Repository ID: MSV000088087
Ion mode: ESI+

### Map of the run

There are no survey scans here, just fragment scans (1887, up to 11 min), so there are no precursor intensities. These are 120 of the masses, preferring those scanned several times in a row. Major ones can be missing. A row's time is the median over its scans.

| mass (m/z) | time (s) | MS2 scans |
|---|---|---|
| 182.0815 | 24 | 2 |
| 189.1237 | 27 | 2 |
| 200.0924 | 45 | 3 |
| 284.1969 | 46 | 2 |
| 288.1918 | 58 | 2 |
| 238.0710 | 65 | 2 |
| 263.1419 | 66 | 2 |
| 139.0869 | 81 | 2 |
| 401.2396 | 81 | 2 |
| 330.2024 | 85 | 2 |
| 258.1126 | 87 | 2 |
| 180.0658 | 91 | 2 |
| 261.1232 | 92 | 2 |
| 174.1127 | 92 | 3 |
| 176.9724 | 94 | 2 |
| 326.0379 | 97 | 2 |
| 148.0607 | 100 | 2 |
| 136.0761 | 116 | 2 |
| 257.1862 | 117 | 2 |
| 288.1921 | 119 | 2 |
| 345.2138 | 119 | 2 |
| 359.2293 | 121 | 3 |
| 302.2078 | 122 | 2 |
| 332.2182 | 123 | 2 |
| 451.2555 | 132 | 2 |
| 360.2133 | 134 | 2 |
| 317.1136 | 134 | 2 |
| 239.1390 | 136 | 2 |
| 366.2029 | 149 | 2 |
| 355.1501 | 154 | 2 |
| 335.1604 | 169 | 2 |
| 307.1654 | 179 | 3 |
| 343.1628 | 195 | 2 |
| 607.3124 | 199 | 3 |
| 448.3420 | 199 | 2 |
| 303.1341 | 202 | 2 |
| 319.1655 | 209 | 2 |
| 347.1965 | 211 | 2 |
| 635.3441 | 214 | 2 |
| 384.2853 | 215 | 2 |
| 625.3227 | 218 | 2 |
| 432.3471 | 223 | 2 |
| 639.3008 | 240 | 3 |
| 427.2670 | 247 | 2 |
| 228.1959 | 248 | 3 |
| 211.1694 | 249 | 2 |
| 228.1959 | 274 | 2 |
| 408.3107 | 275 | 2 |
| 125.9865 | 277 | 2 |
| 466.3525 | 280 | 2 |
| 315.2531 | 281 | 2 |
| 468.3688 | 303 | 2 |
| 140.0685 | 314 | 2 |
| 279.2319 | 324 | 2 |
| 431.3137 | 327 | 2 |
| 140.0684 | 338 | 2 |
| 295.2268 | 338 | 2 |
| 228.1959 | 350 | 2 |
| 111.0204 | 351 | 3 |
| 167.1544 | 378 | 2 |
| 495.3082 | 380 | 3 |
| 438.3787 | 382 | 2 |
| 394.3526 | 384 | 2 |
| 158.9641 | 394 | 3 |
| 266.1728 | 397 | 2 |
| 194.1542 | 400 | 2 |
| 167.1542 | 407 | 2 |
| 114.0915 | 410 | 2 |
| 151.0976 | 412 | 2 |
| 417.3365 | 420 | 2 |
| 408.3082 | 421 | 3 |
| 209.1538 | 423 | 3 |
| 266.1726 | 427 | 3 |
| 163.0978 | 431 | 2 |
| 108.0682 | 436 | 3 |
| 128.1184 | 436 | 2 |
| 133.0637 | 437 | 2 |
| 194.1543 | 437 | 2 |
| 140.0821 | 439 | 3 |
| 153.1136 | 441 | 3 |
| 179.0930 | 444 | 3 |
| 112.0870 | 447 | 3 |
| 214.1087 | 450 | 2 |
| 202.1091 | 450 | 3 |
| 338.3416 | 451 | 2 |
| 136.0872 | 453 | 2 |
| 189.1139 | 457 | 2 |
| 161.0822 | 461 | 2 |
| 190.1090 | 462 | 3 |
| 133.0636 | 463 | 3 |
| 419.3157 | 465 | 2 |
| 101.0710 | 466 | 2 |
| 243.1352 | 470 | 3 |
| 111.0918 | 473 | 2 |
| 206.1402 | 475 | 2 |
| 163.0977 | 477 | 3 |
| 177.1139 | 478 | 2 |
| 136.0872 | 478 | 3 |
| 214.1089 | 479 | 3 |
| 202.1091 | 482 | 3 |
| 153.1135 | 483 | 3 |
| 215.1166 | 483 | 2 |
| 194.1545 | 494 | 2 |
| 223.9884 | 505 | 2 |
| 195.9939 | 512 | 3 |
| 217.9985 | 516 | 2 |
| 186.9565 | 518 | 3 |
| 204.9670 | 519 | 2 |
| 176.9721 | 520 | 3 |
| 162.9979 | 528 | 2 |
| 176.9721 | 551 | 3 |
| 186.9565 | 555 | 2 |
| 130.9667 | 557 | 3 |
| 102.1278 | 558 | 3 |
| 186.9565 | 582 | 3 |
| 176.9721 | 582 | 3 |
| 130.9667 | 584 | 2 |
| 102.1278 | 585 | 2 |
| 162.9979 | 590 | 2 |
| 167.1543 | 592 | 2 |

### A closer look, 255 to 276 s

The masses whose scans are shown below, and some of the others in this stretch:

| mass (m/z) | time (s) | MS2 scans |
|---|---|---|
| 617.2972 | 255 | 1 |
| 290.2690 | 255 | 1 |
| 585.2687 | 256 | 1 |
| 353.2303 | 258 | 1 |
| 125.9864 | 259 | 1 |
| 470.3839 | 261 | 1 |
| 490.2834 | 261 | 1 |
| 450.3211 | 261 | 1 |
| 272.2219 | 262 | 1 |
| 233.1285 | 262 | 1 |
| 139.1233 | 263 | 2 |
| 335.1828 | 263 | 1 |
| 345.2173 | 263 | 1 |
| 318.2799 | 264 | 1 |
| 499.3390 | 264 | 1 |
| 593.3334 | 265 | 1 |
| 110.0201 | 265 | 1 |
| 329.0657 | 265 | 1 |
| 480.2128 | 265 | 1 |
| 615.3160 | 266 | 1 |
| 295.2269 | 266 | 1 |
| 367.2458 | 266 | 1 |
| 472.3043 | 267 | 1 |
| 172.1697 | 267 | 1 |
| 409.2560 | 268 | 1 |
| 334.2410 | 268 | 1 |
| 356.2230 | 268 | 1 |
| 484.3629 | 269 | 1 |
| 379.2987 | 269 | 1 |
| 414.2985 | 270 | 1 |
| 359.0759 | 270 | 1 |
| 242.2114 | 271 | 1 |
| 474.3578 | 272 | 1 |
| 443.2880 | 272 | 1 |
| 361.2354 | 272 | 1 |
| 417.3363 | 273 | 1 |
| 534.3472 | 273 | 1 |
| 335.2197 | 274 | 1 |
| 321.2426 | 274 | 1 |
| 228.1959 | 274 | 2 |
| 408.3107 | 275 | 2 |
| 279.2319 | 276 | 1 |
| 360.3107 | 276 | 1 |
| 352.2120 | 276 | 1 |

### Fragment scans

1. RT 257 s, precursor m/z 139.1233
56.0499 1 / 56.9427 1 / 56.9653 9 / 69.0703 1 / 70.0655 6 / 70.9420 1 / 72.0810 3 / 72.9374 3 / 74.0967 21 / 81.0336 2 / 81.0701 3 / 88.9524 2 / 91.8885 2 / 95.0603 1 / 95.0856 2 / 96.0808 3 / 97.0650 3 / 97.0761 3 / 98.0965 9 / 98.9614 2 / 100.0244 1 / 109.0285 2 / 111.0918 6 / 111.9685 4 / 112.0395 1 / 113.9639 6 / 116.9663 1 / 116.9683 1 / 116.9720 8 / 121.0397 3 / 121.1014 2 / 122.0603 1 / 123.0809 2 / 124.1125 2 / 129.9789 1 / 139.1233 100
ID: Tentative composition C8H15N2+. This spectrum alone may not be enough to confirm it.
Assigned peaks: m/z 56.0499 C3H6N+ loss of C5H9N; m/z 69.0703 C5H9+ loss of C3H6N2; m/z 70.0655 C4H8N+ loss of C4H7N; m/z 72.0810 C4H10N+ loss of C4H5N; m/z 74.0967 C4H12N+ loss of C4H3N; m/z 81.0701 C6H9+ loss of C2H6N2; m/z 95.0603 C5H7N2+ loss of C3H8; m/z 95.0856 C7H11+ loss of CH4N2; m/z 96.0808 C6H10N+ loss of C2H5N; m/z 97.0761 C5H9N2+ loss of C3H6; m/z 98.0965 C6H12N+ loss of C2H3N; m/z 111.0918 C6H11N2+ loss of C2H4; m/z 139.1233 C8H15N2+ (precursor)

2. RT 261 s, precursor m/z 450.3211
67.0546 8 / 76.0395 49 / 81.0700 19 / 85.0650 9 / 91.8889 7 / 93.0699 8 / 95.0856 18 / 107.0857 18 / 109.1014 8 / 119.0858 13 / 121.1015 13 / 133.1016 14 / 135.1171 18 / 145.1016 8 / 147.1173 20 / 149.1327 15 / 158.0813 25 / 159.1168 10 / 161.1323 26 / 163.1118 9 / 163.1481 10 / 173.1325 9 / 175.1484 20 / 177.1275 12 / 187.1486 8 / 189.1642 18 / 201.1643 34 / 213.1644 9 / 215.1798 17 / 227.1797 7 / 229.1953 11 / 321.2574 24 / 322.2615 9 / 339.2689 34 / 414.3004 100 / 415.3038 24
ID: C26H43NO5, seen as [M+H]+. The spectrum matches Glycoursodeoxycholic acid, CC(CCC(=O)NCC(=O)O)C1CCC2C3C(O)CC4CC(O)CCC4(C)C3CCC12C (MSI level 2). The isomer glycodeoxycholic acid (CC(CCC(=O)NCC(=O)O)C1CCC2C3CCC4CC(O)CCC4(C)C3CC(O)C12C) fits about as well.
Assigned peaks: m/z 76.0395 C2H6NO2+; m/z 81.0700 C6H9+; m/z 85.0650 C5H9O+; m/z 93.0699 C7H9+; m/z 95.0856 C7H11+; m/z 107.0857 C8H11+; m/z 109.1014 C8H13+; m/z 119.0858 C9H11+; m/z 121.1015 C9H13+; m/z 133.1016 C10H13+; m/z 135.1171 C10H15+; m/z 145.1016 C11H13+; m/z 147.1173 C11H15+; m/z 149.1327 C11H17+; m/z 158.0813 C7H12NO3+; m/z 159.1168 C12H15+; m/z 161.1323 C12H17+; m/z 163.1118 C11H15O+; m/z 163.1481 C12H19+; m/z 173.1325 C13H17+; m/z 175.1484 C13H19+; m/z 177.1275 C12H17O+; m/z 187.1486 C14H19+; m/z 189.1642 C14H21+; m/z 201.1643 C15H21+; m/z 213.1644 C16H21+; m/z 215.1798 C16H23+; m/z 227.1797 C17H23+; m/z 229.1953 C17H25+; m/z 321.2574 C24H33+; m/z 339.2689 C24H35O+; m/z 414.3004 C26H40NO3+ loss of 2 H2O

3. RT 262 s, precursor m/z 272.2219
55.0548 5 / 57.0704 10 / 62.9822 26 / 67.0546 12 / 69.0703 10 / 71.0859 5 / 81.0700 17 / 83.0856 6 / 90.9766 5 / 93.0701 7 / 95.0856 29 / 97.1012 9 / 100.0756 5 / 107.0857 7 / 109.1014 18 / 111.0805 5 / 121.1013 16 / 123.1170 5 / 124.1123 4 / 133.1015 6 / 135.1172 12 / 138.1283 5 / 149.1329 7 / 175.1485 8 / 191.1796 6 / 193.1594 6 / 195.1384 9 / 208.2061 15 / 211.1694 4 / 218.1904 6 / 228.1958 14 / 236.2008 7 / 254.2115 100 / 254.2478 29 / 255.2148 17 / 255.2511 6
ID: Likely formula C15H29NO3 ([M+H]+, ion C15H30NO3+).
Assigned peaks: m/z 55.0548 C4H7+; m/z 57.0704 C4H9+; m/z 67.0546 C5H7+; m/z 69.0703 C5H9+; m/z 71.0859 C5H11+; m/z 81.0700 C6H9+; m/z 83.0856 C6H11+; m/z 93.0701 C7H9+; m/z 95.0856 C7H11+; m/z 97.1012 C7H13+; m/z 100.0756 C5H10NO+; m/z 107.0857 C8H11+; m/z 109.1014 C8H13+; m/z 111.0805 C7H11O+; m/z 121.1013 C9H13+; m/z 123.1170 C9H15+; m/z 124.1123 C8H14N+; m/z 133.1015 C10H13+; m/z 135.1172 C10H15+; m/z 138.1283 C9H16N+; m/z 149.1329 C11H17+; m/z 175.1485 C13H19+; m/z 191.1796 C14H23+; m/z 193.1594 C13H21O+; m/z 195.1384 C12H19O2+; m/z 208.2061 C14H26N+ loss of CH2O2 + H2O; m/z 211.1694 C13H23O2+ loss of C2H7NO; m/z 218.1904 C15H24N+ loss of 3 H2O; m/z 228.1958 C13H26NO2+ loss of C2H4O; m/z 236.2008 C15H26NO+ loss of 2 H2O; m/z 254.2115 C15H28NO2+ loss of H2O

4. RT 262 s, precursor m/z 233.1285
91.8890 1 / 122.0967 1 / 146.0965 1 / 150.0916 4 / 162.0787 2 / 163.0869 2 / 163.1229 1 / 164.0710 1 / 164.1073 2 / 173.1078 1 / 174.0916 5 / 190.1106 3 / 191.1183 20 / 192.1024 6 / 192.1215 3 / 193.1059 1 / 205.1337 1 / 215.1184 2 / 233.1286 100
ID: Composition C13H17N2O2+; not identified further.
Assigned peaks: m/z 146.0965 C10H12N+ loss of C3H5NO2; m/z 150.0916 C9H12NO+ loss of C4H5NO; m/z 163.0869 C9H11N2O+ loss of C4H6O; m/z 163.1229 C10H15N2+ loss of C3H2O2; m/z 164.0710 C9H10NO2+ loss of C4H7N; m/z 164.1073 C10H14NO+ loss of C3H3NO; m/z 173.1078 C11H13N2+ loss of C2H4O2; m/z 174.0916 C11H12NO+ loss of C2H5NO; m/z 190.1106 C11H14N2O+•; m/z 191.1183 C11H15N2O+ loss of C2H2O; m/z 192.1024 C11H14NO2+ loss of C2H3N; m/z 205.1337 C12H17N2O+ loss of CO; m/z 215.1184 C13H15N2O+ loss of H2O; m/z 233.1286 C13H17N2O2+ (precursor)

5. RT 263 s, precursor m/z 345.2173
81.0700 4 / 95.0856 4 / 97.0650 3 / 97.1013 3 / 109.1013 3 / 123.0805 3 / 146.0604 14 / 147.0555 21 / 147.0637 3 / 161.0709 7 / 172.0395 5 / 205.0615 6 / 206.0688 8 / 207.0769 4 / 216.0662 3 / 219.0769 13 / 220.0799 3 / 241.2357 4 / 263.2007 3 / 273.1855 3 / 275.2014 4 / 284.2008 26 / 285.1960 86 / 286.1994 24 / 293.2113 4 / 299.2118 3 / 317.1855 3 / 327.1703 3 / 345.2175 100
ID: Likely formula C20H28N2O3 ([M+H]+, ion C20H29N2O3+).
Assigned peaks: m/z 81.0700 C6H9+; m/z 95.0856 C7H11+; m/z 146.0604 C9H8NO+; m/z 147.0555 C8H7N2O+; m/z 161.0709 C9H9N2O+; m/z 172.0395 C10H6NO2+; m/z 205.0615 C10H9N2O3+; m/z 207.0769 C10H11N2O3+; m/z 219.0769 C11H11N2O3+; m/z 275.2014 C18H27O2+ loss of C2H2N2O; m/z 284.2008 C19H26NO+ loss of CH3NO2; m/z 285.1960 C18H25N2O+ loss of C2H4O2; m/z 345.2175 C20H29N2O3+ (precursor)

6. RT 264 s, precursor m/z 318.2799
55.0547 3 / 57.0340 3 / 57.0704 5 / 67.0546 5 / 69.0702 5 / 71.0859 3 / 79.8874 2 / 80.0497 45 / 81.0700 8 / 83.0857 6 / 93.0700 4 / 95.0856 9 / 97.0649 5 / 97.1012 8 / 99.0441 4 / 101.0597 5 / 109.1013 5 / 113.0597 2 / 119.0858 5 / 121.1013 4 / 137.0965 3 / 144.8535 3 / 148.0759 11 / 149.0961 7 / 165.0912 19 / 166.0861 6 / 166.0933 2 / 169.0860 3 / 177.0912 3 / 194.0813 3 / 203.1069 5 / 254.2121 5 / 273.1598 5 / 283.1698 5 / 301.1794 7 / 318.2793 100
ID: Tentative composition C21H36NO+.
Assigned peaks: m/z 55.0547 C4H7+; m/z 57.0340 C3H5O+; m/z 57.0704 C4H9+; m/z 67.0546 C5H7+; m/z 69.0702 C5H9+; m/z 71.0859 C5H11+; m/z 80.0497 C5H6N+; m/z 81.0700 C6H9+; m/z 83.0857 C6H11+; m/z 93.0700 C7H9+; m/z 95.0856 C7H11+; m/z 97.0649 C6H9O+; m/z 97.1012 C7H13+; m/z 109.1013 C8H13+; m/z 119.0858 C9H11+; m/z 121.1013 C9H13+; m/z 137.0965 C9H13O+; m/z 148.0759 C9H10NO+; m/z 149.0961 C10H13O+; m/z 318.2793 C21H36NO+ (precursor)
Possible structures for C21H36NO [M]+ (probability): CC(=O)CCCCCCCCCCCCCC[n+]1ccccc1 (in silico), p=0.06; 16-pyridin-1-ium-1-ylhexadecanal, O=CCCCCCCCCCCCCCCC[n+]1ccccc1, p=0.05; other, p=0.89

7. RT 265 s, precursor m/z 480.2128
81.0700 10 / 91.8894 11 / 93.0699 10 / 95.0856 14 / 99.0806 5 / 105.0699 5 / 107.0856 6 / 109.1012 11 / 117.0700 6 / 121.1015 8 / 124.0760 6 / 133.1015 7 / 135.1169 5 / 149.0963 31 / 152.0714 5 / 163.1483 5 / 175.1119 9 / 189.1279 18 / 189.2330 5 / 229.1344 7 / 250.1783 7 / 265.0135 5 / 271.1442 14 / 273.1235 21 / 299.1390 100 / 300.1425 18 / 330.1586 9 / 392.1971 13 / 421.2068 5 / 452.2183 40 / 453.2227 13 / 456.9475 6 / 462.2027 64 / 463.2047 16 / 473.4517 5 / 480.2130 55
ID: Tentative composition C26H30N3O6+.
Assigned peaks: m/z 81.0700 C6H9+; m/z 93.0699 C7H9+; m/z 95.0856 C7H11+; m/z 99.0806 C6H11O+; m/z 105.0699 C8H9+; m/z 107.0856 C8H11+; m/z 109.1012 C8H13+; m/z 117.0700 C9H9+; m/z 121.1015 C9H13+; m/z 124.0760 C7H10NO+; m/z 133.1015 C10H13+; m/z 135.1169 C10H15+; m/z 149.0963 C10H13O+; m/z 152.0714 C8H10NO2+; m/z 163.1483 C12H19+; m/z 175.1119 C12H15O+; m/z 189.1279 C13H17O+; m/z 229.1344 C14H17N2O+; m/z 271.1442 C16H19N2O2+; m/z 273.1235 C15H17N2O3+; m/z 299.1390 C17H19N2O3+; m/z 392.1971 C23H26N3O3+ loss of C3H4O3; m/z 452.2183 C25H30N3O5+ loss of CO; m/z 462.2027 C26H28N3O5+ loss of H2O; m/z 480.2130 C26H30N3O6+ (precursor)
Possible structures for C26H29N3O6 [M+H]+ (probability): C=CC1=C(C)C(=Cc2[nH]c(Cc3[nH]c(C=O)c(C)c3CCC(=O)O)c(CCC(=O)O)c2C)NC1=O, p=0.05; C=CC1=C(C)C(=O)NC1=Cc1[nH]c(Cc2[nH]c(C=O)c(C)c2CCC(=O)O)c(CCC(=O)O)c1C, p=0.05; other, p=0.90

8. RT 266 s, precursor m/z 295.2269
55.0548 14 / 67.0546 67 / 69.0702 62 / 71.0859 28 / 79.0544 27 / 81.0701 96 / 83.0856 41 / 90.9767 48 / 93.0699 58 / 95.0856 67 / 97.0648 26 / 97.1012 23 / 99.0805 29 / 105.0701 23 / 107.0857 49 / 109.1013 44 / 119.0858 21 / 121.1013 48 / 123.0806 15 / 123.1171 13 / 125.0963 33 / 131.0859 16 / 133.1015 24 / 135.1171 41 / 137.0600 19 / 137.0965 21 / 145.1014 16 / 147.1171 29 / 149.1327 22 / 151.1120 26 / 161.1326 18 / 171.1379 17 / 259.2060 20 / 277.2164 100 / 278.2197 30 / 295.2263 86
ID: Composition C18H31O3+; not identified further.
Assigned peaks: m/z 55.0548 C4H7+; m/z 67.0546 C5H7+; m/z 69.0702 C5H9+; m/z 71.0859 C5H11+; m/z 79.0544 C6H7+; m/z 81.0701 C6H9+; m/z 83.0856 C6H11+; m/z 93.0699 C7H9+; m/z 95.0856 C7H11+; m/z 97.0648 C6H9O+; m/z 97.1012 C7H13+; m/z 99.0805 C6H11O+; m/z 105.0701 C8H9+; m/z 107.0857 C8H11+; m/z 109.1013 C8H13+; m/z 119.0858 C9H11+; m/z 121.1013 C9H13+; m/z 123.0806 C8H11O+; m/z 123.1171 C9H15+; m/z 125.0963 C8H13O+; m/z 131.0859 C10H11+; m/z 133.1015 C10H13+; m/z 135.1171 C10H15+; m/z 137.0600 C8H9O2+; m/z 137.0965 C9H13O+; m/z 145.1014 C11H13+; m/z 147.1171 C11H15+; m/z 149.1327 C11H17+; m/z 151.1120 C10H15O+; m/z 161.1326 C12H17+; m/z 171.1379 C10H19O2+; m/z 259.2060 C18H27O+ loss of 2 H2O; m/z 277.2164 C18H29O2+ loss of H2O; m/z 295.2263 C18H31O3+ (precursor)

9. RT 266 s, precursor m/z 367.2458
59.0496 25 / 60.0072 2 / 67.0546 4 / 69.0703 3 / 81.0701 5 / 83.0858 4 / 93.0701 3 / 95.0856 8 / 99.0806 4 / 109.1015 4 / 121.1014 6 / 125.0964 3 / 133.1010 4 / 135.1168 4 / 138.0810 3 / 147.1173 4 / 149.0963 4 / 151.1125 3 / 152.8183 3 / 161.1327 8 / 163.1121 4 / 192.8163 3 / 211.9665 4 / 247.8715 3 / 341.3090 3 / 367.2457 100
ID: Tentative composition C19H36NaO5+. This spectrum alone may not be enough to confirm it.
Assigned peaks: m/z 59.0496 C3H7O+; m/z 67.0546 C5H7+; m/z 69.0703 C5H9+; m/z 81.0701 C6H9+; m/z 83.0858 C6H11+; m/z 93.0701 C7H9+; m/z 95.0856 C7H11+; m/z 99.0806 C6H11O+; m/z 109.1015 C8H13+; m/z 121.1014 C9H13+; m/z 125.0964 C8H13O+; m/z 133.1010 C10H13+; m/z 135.1168 C10H15+; m/z 147.1173 C11H15+; m/z 149.0963 C10H13O+; m/z 151.1125 C10H15O+; m/z 161.1327 C12H17+; m/z 163.1121 C11H15O+; m/z 367.2457 C19H36NaO5+ (precursor)
Possible structures for C19H36O5 [M+Na]+ (probability): bempedoic acid, CC(C)(CCCCCC(O)CCCCCC(C)(C)C(=O)O)C(=O)O, p=0.16; other, p=0.84

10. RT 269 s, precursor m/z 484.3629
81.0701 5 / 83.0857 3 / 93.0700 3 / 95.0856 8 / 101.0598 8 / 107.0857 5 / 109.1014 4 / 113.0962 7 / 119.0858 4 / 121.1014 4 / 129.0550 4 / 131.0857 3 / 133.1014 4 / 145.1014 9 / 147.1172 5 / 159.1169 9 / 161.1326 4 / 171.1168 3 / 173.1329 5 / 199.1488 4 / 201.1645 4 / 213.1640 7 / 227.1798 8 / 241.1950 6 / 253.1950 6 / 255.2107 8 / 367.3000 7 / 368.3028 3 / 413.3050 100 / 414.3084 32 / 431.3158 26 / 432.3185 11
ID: Likely formula C27H46O6 ([M+NH4]+, ion C27H50NO6+).
Assigned peaks: m/z 81.0701 C6H9+; m/z 95.0856 C7H11+; m/z 101.0598 C5H9O2+; m/z 107.0857 C8H11+; m/z 113.0962 C7H13O+; m/z 121.1014 C9H13+; m/z 133.1014 C10H13+; m/z 145.1014 C11H13+; m/z 147.1172 C11H15+; m/z 159.1169 C12H15+; m/z 161.1326 C12H17+; m/z 173.1329 C13H17+; m/z 201.1645 C15H21+; m/z 213.1640 C16H21+; m/z 227.1798 C17H23+; m/z 241.1950 C18H25+; m/z 253.1950 C19H25+; m/z 255.2107 C19H27+; m/z 367.3000 C26H39O+; m/z 413.3050 C27H41O3+; m/z 431.3158 C27H43O4+ loss of 2 H2O + NH3
Possible structures for C27H46O6 [M+NH4]+ (probability): CC(CCC(O)C(C)C(=O)O)C1CCC2C3C(O)CC4CC(O)CCC4(C)C3CC(O)C12C, p=0.13; CC(CCCC(C)(O)C(=O)O)C1CCC2C3C(O)CC4CC(O)CCC4(C)C3CC(O)C12C, p=0.11; CC(CCC(O)C(C)C(=O)O)C1C(O)CC2C3C(O)CC4CC(O)CCC4(C)C3CCC21C, p=0.03; other, p=0.73

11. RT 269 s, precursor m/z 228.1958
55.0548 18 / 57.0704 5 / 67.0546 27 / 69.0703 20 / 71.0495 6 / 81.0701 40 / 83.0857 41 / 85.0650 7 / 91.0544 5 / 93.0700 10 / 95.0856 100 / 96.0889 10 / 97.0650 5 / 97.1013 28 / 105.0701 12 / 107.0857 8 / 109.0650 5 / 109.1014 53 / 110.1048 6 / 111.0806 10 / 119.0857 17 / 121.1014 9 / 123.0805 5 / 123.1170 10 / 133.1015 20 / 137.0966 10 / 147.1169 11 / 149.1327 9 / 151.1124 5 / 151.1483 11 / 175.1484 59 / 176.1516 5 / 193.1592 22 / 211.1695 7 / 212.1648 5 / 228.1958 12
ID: Composition C13H26NO2+; not identified further.
Assigned peaks: m/z 55.0548 C4H7+; m/z 57.0704 C4H9+; m/z 67.0546 C5H7+; m/z 69.0703 C5H9+; m/z 71.0495 C4H7O+; m/z 81.0701 C6H9+; m/z 83.0857 C6H11+; m/z 85.0650 C5H9O+; m/z 91.0544 C7H7+; m/z 93.0700 C7H9+; m/z 95.0856 C7H11+; m/z 97.0650 C6H9O+; m/z 97.1013 C7H13+; m/z 105.0701 C8H9+; m/z 107.0857 C8H11+; m/z 109.0650 C7H9O+; m/z 109.1014 C8H13+; m/z 111.0806 C7H11O+; m/z 119.0857 C9H11+; m/z 121.1014 C9H13+; m/z 123.0805 C8H11O+; m/z 123.1170 C9H15+; m/z 133.1015 C10H13+; m/z 147.1169 C11H15+; m/z 149.1327 C11H17+; m/z 151.1124 C10H15O+; m/z 151.1483 C11H19+ loss of C2H7NO2; m/z 175.1484 C13H19+ loss of 2 H2O + NH3; m/z 193.1592 C13H21O+ loss of H2O + NH3; m/z 211.1695 C13H23O2+ loss of NH3; m/z 212.1648 C12H22NO2+ loss of CH4; m/z 228.1958 C13H26NO2+ (precursor)

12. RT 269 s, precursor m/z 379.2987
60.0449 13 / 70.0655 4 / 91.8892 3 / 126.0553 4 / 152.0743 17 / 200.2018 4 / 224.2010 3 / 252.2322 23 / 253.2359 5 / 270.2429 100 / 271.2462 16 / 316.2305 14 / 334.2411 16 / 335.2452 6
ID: Losses from the precursor: C2H7N to 334.2411. Low-mass fragments fit 60.0449 C2H6NO+.

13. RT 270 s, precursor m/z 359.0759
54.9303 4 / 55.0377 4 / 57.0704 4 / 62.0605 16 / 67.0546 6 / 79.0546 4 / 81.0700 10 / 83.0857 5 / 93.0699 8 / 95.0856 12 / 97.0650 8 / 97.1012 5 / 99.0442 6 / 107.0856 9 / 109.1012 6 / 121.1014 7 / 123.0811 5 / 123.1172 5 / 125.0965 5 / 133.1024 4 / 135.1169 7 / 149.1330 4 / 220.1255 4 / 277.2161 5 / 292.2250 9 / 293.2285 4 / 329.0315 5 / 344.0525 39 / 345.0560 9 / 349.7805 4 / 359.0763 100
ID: Low-mass fragments fit 149.1330 C11H17+, 135.1169 C10H15+, 125.0965 C8H13O+, 123.1172 C9H15+, 123.0811 C8H11O+, 121.1014 C9H13+, 109.1012 C8H13+, 107.0856 C8H11+, 99.0442 C5H7O2+, 97.1012 C7H13+, 97.0650 C6H9O+, 95.0856 C7H11+, 93.0699 C7H9+, 83.0857 C6H11+, 81.0700 C6H9+, 79.0546 C6H7+, 67.0546 C5H7+, 62.0605 C2H8NO+, 57.0704 C4H9+.

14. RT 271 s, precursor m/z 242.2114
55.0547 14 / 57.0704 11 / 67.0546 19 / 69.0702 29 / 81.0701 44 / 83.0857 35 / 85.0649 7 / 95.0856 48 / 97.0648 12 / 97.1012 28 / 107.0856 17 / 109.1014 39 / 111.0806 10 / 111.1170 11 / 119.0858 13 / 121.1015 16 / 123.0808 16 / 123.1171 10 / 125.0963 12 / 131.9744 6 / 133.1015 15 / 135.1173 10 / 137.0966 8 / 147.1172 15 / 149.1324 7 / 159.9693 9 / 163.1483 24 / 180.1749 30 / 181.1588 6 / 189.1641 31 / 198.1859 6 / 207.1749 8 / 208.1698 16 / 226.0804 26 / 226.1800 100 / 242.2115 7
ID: Composition C14H28NO2+; not identified further.
Assigned peaks: m/z 55.0547 C4H7+; m/z 57.0704 C4H9+; m/z 67.0546 C5H7+; m/z 69.0702 C5H9+; m/z 81.0701 C6H9+; m/z 83.0857 C6H11+; m/z 85.0649 C5H9O+; m/z 95.0856 C7H11+; m/z 97.0648 C6H9O+; m/z 97.1012 C7H13+; m/z 107.0856 C8H11+; m/z 109.1014 C8H13+; m/z 111.0806 C7H11O+; m/z 111.1170 C8H15+; m/z 119.0858 C9H11+; m/z 121.1015 C9H13+; m/z 123.0808 C8H11O+; m/z 123.1171 C9H15+; m/z 125.0963 C8H13O+; m/z 133.1015 C10H13+; m/z 147.1172 C11H15+; m/z 149.1324 C11H17+; m/z 163.1483 C12H19+; m/z 180.1749 C12H22N+ loss of C2H6O2; m/z 181.1588 C12H21O+ loss of C2H7NO; m/z 189.1641 C14H21+ loss of 2 H2O + NH3; m/z 198.1859 C12H24NO+ loss of C2H4O; m/z 207.1749 C14H23O+ loss of H2O + NH3; m/z 208.1698 C13H22NO+; m/z 226.1800 C13H24NO2+ loss of CH4; m/z 242.2115 C14H28NO2+ (precursor)

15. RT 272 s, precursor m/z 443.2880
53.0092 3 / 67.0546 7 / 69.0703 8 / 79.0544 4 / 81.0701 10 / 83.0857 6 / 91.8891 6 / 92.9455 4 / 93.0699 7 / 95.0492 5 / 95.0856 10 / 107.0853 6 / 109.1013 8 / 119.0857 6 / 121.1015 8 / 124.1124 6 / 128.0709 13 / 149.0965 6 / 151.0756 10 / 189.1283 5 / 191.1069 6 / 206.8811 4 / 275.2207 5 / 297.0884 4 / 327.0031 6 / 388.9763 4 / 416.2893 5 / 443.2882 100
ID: Tentative composition C24H40N2NaO4+. Another ion of the same compound would help confirm this.
Assigned peaks: m/z 67.0546 C5H7+; m/z 69.0703 C5H9+; m/z 79.0544 C6H7+; m/z 81.0701 C6H9+; m/z 83.0857 C6H11+; m/z 93.0699 C7H9+; m/z 95.0492 C6H7O+; m/z 95.0856 C7H11+; m/z 107.0853 C8H11+; m/z 109.1013 C8H13+; m/z 119.0857 C9H11+; m/z 121.1015 C9H13+; m/z 124.1124 C8H14N+; m/z 128.0709 C6H10NO2+; m/z 149.0965 C10H13O+; m/z 151.0756 C9H11O2+; m/z 189.1283 C13H17O+; m/z 191.1069 C12H15O2+; m/z 443.2882 C24H40N2NaO4+ (precursor)

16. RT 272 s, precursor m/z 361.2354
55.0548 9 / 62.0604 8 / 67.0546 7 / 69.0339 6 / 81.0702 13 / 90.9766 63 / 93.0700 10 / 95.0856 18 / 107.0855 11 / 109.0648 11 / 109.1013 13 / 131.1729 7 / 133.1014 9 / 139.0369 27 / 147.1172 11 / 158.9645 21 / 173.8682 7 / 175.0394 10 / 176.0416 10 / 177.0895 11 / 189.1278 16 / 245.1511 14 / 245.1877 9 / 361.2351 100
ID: Likely formula C20H34O4 ([M+Na]+, ion C20H34NaO4+). A better scan would help confirm this.
Assigned peaks: m/z 55.0548 C4H7+; m/z 67.0546 C5H7+; m/z 69.0339 C4H5O+; m/z 81.0702 C6H9+; m/z 93.0700 C7H9+; m/z 95.0856 C7H11+; m/z 107.0855 C8H11+; m/z 109.0648 C7H9O+; m/z 109.1013 C8H13+; m/z 133.1014 C10H13+; m/z 139.0369 C5H8NaO3+; m/z 147.1172 C11H15+; m/z 177.0895 C9H14NaO2+; m/z 189.1278 C13H17O+; m/z 245.1511 C14H22NaO2+; m/z 245.1877 C15H26NaO+; m/z 361.2351 C20H34NaO4+ (precursor)

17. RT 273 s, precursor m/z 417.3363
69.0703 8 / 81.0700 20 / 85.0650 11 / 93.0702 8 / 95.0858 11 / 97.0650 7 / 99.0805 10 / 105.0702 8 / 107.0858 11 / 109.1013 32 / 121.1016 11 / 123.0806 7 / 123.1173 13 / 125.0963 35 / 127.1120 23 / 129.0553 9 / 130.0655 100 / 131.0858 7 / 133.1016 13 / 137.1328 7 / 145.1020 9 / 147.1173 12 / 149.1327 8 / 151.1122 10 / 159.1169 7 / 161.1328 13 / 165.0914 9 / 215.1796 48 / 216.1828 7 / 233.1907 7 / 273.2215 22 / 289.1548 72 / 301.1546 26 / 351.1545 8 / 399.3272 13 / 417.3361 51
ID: Composition C27H45O3+; not identified further.
Assigned peaks: m/z 69.0703 C5H9+; m/z 81.0700 C6H9+; m/z 85.0650 C5H9O+; m/z 93.0702 C7H9+; m/z 95.0858 C7H11+; m/z 97.0650 C6H9O+; m/z 99.0805 C6H11O+; m/z 105.0702 C8H9+; m/z 107.0858 C8H11+; m/z 109.1013 C8H13+; m/z 121.1016 C9H13+; m/z 123.0806 C8H11O+; m/z 123.1173 C9H15+; m/z 125.0963 C8H13O+; m/z 127.1120 C8H15O+; m/z 129.0553 C6H9O3+; m/z 131.0858 C10H11+; m/z 133.1016 C10H13+; m/z 137.1328 C10H17+; m/z 145.1020 C11H13+; m/z 147.1173 C11H15+; m/z 149.1327 C11H17+; m/z 151.1122 C10H15O+; m/z 159.1169 C12H15+; m/z 161.1328 C12H17+; m/z 165.0914 C10H13O2+; m/z 215.1796 C16H23+; m/z 233.1907 C16H25O+; m/z 273.2215 C19H29O+; m/z 399.3272 C27H43O2+ loss of H2O; m/z 417.3361 C27H45O3+ (precursor)

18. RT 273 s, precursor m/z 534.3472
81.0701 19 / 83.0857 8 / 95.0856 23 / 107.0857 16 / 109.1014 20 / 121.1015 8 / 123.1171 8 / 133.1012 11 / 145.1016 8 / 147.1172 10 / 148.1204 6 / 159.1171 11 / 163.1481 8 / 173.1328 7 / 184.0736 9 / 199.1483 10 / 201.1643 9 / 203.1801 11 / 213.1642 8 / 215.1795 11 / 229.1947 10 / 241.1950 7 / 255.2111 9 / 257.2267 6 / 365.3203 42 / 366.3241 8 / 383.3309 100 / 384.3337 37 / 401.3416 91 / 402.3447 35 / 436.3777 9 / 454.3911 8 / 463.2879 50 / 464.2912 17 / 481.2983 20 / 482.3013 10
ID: Tentative composition C27H52NO7S+.

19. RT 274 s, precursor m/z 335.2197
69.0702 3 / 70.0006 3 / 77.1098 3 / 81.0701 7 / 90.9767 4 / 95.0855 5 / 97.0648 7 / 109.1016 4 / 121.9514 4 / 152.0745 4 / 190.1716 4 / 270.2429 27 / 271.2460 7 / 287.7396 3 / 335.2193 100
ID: Tentative composition C18H32NaO4+. A better scan would help confirm this.

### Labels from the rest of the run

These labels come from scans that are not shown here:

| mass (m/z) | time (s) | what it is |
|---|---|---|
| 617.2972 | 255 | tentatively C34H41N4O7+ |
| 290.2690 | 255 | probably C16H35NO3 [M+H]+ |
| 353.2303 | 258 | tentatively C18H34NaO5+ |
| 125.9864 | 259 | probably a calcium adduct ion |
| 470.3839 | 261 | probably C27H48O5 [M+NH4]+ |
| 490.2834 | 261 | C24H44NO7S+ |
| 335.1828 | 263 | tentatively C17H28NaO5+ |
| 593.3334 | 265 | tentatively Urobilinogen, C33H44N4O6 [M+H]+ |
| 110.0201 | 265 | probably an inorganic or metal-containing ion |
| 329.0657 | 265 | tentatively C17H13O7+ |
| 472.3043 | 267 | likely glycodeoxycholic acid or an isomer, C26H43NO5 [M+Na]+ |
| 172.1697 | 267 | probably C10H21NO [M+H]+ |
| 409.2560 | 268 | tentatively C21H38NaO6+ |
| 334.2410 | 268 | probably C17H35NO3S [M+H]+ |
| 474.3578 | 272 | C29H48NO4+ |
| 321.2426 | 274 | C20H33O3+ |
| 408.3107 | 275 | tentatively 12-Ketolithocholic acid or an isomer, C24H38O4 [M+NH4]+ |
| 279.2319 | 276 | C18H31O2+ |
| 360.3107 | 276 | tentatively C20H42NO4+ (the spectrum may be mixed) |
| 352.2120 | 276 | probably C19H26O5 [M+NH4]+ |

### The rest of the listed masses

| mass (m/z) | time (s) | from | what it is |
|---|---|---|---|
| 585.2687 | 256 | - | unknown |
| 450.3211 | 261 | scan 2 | putatively Glycoursodeoxycholic acid or an isomer, C26H43NO5 [M+H]+ |
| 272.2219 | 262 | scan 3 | probably C15H29NO3 [M+H]+ |
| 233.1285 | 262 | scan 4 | C13H17N2O2+ |
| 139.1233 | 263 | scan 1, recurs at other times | tentatively C8H15N2+ (perhaps background, or a peak's tail) |
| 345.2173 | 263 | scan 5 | probably C20H28N2O3 [M+H]+ |
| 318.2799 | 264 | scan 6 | tentatively C21H36NO+ |
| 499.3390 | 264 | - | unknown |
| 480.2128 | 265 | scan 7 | tentatively C26H30N3O6+ |
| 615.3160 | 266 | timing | probably [M+Na]+ of the molecule that gives 593.3334 (tentatively Urobilinogen) |
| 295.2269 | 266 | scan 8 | C18H31O3+ |
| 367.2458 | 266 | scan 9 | tentatively C19H36NaO5+ |
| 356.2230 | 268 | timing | probably [M+Na]+ of the molecule that gives 334.2410 (C17H35NO3S) |
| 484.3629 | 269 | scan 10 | probably C27H46O6 [M+NH4]+ |
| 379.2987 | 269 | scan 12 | unknown |
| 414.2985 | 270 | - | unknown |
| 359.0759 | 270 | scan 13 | unknown |
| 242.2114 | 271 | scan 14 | C14H28NO2+ |
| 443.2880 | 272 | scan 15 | tentatively C24H40N2NaO4+ |
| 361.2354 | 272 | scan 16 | probably C20H34O4 [M+Na]+ |
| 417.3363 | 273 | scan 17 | C27H45O3+ |
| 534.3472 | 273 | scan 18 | tentatively C27H52NO7S+ |
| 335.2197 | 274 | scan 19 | tentatively C18H32NaO4+ |
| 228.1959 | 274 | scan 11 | C13H26NO2+ |

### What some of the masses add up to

- At 265 s, 2 masses probably come from one molecule, tentatively Urobilinogen (C33H44N4O6): 593.3334 [M+H]+ and 615.3160 [M+Na]+.
- At 268 s, 2 masses probably come from one molecule, C17H35NO3S: 334.2410 [M+H]+ and 356.2230 [M+Na]+.